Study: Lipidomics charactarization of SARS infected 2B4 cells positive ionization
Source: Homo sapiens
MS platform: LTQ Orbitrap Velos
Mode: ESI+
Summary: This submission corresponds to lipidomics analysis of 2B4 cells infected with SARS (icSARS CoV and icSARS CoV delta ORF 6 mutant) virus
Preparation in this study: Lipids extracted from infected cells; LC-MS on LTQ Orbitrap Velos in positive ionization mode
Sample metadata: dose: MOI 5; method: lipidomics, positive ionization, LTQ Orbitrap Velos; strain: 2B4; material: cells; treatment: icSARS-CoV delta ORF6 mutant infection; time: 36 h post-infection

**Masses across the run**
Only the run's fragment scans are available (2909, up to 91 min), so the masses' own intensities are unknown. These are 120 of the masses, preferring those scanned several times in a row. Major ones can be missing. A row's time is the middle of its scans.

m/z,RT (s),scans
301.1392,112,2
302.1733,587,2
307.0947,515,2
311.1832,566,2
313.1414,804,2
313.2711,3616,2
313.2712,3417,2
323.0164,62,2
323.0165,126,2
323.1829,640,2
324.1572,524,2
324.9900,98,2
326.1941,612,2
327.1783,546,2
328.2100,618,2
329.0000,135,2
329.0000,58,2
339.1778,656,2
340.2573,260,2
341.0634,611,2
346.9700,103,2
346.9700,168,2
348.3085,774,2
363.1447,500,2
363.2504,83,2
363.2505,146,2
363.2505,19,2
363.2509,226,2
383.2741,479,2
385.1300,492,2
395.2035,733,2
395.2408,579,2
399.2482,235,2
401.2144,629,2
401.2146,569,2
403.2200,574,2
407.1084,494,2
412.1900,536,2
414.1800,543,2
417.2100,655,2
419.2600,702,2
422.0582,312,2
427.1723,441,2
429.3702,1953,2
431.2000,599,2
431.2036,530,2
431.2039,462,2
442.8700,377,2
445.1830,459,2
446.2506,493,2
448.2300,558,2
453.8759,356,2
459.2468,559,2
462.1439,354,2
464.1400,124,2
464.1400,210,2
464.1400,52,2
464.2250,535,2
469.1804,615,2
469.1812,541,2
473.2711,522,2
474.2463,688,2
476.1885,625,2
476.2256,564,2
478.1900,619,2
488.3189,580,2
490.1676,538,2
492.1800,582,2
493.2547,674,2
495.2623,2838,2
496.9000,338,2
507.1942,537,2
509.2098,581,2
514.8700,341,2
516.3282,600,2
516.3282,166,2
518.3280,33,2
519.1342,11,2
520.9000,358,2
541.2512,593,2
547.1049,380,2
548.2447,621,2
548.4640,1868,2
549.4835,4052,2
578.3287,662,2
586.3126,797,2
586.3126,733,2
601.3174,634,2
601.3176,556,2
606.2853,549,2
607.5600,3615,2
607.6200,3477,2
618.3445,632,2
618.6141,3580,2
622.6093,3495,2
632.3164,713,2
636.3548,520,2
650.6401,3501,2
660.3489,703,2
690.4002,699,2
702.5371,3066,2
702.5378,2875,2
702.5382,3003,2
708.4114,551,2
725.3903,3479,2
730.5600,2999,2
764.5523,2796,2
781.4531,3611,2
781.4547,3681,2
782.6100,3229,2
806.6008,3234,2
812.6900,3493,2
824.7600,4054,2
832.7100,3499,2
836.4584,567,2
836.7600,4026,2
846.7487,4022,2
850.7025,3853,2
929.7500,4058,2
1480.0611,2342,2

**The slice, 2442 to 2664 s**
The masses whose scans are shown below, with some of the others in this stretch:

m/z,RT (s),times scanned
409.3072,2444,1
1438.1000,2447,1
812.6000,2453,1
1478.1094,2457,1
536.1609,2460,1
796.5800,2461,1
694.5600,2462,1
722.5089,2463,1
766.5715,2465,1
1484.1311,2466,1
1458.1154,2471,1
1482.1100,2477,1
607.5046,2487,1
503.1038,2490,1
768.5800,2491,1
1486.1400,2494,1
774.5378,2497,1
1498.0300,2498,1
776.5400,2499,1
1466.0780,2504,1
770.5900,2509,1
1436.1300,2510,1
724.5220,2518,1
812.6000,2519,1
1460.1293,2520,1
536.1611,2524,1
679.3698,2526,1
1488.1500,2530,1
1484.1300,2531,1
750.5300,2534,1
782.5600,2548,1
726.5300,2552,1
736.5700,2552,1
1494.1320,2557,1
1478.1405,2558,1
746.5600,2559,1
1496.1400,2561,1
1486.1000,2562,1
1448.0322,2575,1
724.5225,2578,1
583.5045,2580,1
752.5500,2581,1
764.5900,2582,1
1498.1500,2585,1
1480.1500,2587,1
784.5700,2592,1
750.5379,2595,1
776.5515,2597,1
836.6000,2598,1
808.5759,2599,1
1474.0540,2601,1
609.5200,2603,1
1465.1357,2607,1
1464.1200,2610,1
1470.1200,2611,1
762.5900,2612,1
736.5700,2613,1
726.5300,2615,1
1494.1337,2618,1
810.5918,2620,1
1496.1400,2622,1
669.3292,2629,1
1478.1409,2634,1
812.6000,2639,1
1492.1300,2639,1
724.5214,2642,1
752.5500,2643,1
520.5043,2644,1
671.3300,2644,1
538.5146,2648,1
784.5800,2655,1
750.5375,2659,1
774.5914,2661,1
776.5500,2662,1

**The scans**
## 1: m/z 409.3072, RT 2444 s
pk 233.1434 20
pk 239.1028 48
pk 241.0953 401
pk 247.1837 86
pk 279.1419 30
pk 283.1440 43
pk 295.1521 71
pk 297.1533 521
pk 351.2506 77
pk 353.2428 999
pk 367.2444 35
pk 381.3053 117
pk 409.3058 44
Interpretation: Tentative composition C28H41O2+. A better scan would help confirm this. Some main peaks are unassigned, so the spectrum may be mixed.

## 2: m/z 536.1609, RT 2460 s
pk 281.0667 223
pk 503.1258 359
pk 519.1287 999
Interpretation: Likely siloxane background ion. A better scan would help confirm this.

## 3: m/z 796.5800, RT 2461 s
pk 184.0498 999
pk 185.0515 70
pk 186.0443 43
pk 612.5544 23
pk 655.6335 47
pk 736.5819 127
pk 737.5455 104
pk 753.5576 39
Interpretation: Tentative composition C45H83NO8P+. A better scan would help confirm this.
Peak assignments: 737.5455 C43H78O7P+ (C2H5NO lost)

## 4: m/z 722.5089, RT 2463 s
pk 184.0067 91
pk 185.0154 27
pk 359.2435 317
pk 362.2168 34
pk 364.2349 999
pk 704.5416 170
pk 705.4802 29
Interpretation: Tentative composition C41H73NO7P+. A better scan would help confirm this.

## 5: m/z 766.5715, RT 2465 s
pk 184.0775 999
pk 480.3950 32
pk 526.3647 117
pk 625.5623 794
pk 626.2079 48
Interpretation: Tentative composition C44H81NO7P+. A better scan would help confirm this.

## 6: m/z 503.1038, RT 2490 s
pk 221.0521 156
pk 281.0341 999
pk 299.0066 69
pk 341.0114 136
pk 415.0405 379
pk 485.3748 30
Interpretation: Likely siloxane background ion. A better scan would help confirm this.

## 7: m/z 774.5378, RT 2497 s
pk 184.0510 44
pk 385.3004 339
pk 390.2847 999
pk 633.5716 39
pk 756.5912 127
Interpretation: Tentative composition C45H77NO7P+. A better scan would help confirm this.

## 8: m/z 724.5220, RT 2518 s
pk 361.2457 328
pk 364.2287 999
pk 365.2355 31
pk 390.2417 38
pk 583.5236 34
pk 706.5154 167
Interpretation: Tentative composition C41H75NO7P+. A better scan would help confirm this.

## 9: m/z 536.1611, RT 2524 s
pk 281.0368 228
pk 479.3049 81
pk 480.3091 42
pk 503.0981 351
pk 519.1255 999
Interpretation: Likely siloxane background ion. A better scan would help confirm this.

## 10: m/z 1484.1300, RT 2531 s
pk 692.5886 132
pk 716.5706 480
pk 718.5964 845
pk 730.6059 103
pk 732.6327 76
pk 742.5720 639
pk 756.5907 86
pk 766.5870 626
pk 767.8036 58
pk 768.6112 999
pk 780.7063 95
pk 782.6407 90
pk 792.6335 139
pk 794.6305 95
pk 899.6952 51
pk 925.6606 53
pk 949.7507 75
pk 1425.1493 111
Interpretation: Tentative composition C84H161N2O14P2+. Another ion of the same compound would help confirm this. Some main peaks are unassigned, so the spectrum may be mixed.

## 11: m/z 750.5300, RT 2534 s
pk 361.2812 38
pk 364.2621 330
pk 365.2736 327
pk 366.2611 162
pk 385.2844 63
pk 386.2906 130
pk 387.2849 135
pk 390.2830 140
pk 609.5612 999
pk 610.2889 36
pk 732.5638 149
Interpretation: Tentative composition C43H77NO7P+. A better scan would help confirm this.
Peak assignments: 366.2611 C21H36NO4+ | 387.2849 C25H39O3+ | 609.5612 C42H73O2+

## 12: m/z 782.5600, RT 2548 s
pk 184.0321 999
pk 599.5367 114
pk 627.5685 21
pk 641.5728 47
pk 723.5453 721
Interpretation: Tentative composition C44H81NO8P+.
Peak assignments: 599.5367 C40H71O3+

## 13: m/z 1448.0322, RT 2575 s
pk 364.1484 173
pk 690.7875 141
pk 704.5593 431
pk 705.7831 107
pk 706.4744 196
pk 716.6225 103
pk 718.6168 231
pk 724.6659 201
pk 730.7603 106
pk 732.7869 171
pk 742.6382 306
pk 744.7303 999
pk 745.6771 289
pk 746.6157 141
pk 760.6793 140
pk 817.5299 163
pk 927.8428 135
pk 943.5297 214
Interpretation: Tentative composition C82H149N2O14P2+. Another ion of the same compound would help confirm this. Some main peaks are unassigned, so the spectrum may be mixed.

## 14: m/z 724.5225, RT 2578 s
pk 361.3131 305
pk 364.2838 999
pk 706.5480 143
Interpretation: Tentative composition C41H75NO7P+. A better scan would help confirm this.
Peak assignments: 364.2838 C22H38NO3+

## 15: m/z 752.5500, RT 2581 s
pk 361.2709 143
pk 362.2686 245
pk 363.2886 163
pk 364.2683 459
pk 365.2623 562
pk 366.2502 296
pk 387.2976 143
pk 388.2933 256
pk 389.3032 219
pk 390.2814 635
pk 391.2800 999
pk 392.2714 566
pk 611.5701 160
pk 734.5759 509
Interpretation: Tentative formulas, best first: C43H79NO7P+, score 0.17. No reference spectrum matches.

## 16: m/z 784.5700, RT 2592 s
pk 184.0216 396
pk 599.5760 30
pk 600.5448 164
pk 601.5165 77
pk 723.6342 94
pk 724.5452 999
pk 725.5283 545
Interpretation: Tentative composition C42H82NNaO8P+. What was isolated is the M+2 isotope of that ion.

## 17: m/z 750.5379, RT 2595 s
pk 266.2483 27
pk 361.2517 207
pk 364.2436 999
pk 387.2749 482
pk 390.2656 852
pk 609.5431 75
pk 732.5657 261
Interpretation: Tentative composition C43H77NO7P+.

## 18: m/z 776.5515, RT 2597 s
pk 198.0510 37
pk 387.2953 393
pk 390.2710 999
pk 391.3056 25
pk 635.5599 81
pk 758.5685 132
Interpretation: Tentative composition C45H79NO7P+. Class: Glycerophospholipids. A better scan would help confirm this.
Peak assignments: 390.2710 C20H41NO4P+

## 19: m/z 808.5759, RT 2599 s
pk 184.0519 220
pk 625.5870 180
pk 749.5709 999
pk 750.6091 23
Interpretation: Likely formula C44H84NO8P ([M+Na]+, ion C44H84NNaO8P+). A better scan would help confirm this.
Peak assignments: 749.5709 C43H83NaO6P+ (CHNO2 lost)

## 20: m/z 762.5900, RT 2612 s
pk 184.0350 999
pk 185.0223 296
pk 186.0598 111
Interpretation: A weak lead: PC 34:0, C42H84NO8P, [M+H]+. A better scan would help confirm this.
Peak assignments: 184.0350 C4H11NO5P+

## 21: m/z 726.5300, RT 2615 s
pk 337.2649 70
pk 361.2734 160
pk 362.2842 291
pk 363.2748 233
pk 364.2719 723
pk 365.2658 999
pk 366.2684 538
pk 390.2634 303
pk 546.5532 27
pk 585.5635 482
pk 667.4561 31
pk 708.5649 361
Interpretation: Tentative composition C41H75NO7P+. What was isolated is the M+2 isotope of that ion.

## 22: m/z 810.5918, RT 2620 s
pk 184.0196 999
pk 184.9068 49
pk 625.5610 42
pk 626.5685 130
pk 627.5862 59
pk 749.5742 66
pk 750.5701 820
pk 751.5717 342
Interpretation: Tentative composition C46H85NO8P+.

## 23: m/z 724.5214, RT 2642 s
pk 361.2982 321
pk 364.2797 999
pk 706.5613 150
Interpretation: Tentative composition C41H75NO7P+. A better scan would help confirm this.

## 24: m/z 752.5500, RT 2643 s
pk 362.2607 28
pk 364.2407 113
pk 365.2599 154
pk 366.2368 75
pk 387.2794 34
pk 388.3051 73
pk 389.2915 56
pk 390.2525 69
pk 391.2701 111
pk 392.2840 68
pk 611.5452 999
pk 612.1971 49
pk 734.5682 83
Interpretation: Tentative composition C43H79NO7P+. A better scan would help confirm this.
Peak assignments: 611.5452 C38H76O3P+

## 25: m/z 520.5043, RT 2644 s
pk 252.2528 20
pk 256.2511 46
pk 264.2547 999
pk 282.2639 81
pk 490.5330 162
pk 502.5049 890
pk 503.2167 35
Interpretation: Composition C34H66NO2+; not identified further. A better scan would help confirm this. Some main peaks are unassigned, so the spectrum may be mixed.

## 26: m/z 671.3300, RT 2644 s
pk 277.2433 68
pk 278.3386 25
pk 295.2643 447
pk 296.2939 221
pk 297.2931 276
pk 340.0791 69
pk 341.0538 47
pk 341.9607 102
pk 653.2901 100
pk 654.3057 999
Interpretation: Losses from the precursor: NH3 to 654.3057. Tentative formulas, best first: C37H49F2N2O5S+, score 0.09. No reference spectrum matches.

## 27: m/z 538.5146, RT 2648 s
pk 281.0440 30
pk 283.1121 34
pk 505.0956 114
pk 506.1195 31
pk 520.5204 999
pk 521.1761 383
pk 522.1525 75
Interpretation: Composition C34H68NO3+; not identified further. A better scan would help confirm this. Some main peaks are unassigned, so the spectrum may be mixed.

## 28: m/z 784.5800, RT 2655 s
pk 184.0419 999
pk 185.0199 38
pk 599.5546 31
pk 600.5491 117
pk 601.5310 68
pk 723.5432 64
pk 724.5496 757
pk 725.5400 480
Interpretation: Likely formula C44H82NO8P ([M+H]+, ion C44H83NO8P+). A better scan would help confirm this.
Peak assignments: 725.5400 C42H78O7P+ (C2H5NO lost)

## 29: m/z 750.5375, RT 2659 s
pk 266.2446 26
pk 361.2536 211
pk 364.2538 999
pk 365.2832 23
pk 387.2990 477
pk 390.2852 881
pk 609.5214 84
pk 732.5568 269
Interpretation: Composition C43H77NO7P+; not identified further. Class: Glycerophospholipids.
Peak assignments: 609.5214 C41H69O3+

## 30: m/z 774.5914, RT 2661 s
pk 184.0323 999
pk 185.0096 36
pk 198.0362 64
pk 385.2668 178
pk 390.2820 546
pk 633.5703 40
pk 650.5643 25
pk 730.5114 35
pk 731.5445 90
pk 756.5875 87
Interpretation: Tentative composition C43H85NO8P+. A better scan would help confirm this.

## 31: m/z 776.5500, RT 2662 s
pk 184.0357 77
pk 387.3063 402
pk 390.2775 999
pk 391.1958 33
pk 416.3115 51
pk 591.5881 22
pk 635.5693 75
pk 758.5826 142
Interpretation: Tentative composition C45H79NO7P+. Class: Glycerophospholipids. A better scan would help confirm this.
Peak assignments: 184.0357 C4H11NO5P+ | 416.3115 C26H42NO3+

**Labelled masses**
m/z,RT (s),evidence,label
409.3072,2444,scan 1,tentatively C28H41O2+ (the spectrum may be mixed)
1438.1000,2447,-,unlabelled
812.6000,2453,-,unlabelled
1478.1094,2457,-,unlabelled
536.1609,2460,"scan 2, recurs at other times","probably a siloxane background ion (perhaps background, or a peak's tail)"
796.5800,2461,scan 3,tentatively C45H83NO8P+
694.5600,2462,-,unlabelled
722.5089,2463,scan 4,tentatively C41H73NO7P+
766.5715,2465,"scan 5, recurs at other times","tentatively C44H81NO7P+ (perhaps background, or a peak's tail)"
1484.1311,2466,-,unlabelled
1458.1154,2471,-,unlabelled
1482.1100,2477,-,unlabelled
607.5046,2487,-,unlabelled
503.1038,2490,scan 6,probably a siloxane background ion
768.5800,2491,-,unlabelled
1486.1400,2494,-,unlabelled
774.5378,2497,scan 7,tentatively C45H77NO7P+
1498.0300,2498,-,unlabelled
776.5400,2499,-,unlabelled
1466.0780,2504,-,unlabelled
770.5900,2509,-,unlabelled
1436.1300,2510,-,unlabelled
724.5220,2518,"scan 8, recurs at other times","tentatively C41H75NO7P+ (perhaps background, or a peak's tail)"
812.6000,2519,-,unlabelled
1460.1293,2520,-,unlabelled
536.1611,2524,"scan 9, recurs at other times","probably a siloxane background ion (perhaps background, or a peak's tail)"
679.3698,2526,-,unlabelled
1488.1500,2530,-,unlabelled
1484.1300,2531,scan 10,tentatively C84H161N2O14P2+ (the spectrum may be mixed)
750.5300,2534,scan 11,tentatively C43H77NO7P+
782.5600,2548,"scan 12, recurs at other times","tentatively C44H81NO8P+ (perhaps background, or a peak's tail)"
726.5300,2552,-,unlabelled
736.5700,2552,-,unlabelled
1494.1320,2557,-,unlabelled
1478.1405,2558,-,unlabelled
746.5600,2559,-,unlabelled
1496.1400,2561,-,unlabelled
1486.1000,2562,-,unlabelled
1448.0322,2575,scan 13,tentatively C82H149N2O14P2+ (the spectrum may be mixed)
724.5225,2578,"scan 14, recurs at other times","tentatively C41H75NO7P+ (perhaps background, or a peak's tail)"
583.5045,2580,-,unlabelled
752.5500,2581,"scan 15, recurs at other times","unlabelled (perhaps background, or a peak's tail)"
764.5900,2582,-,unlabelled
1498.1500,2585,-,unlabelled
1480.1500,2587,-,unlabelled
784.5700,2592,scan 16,perhaps an isotope peak of C42H82NNaO8P+
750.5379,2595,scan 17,tentatively C43H77NO7P+
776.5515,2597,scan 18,tentatively C45H79NO7P+
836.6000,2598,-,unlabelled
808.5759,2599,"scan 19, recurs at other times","probably C44H84NO8P [M+Na]+ (perhaps background, or a peak's tail)"
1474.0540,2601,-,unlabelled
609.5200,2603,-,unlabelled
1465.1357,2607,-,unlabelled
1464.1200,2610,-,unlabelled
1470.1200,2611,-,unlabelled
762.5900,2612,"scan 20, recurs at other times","tentatively PC 34:0, C42H84NO8P [M+H]+ (perhaps background, or a peak's tail)"
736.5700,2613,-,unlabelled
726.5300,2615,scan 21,perhaps an isotope peak of C41H75NO7P+
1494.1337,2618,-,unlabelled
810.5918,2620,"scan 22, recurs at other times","tentatively C46H85NO8P+ (perhaps background, or a peak's tail)"
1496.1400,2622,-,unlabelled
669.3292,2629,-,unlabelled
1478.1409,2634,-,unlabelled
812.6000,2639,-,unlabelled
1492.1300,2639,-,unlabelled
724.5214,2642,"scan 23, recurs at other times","tentatively C41H75NO7P+ (perhaps background, or a peak's tail)"
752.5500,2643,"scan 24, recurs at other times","tentatively C43H79NO7P+ (perhaps background, or a peak's tail)"
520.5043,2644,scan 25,probably C34H66NO2+ (the spectrum may be mixed)
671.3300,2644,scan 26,unlabelled
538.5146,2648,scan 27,probably C34H68NO3+ (the spectrum may be mixed)
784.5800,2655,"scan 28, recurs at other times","probably C44H82NO8P [M+H]+ (perhaps background, or a peak's tail)"
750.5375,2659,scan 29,C43H77NO7P+
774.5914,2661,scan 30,tentatively C43H85NO8P+
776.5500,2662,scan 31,tentatively C45H79NO7P+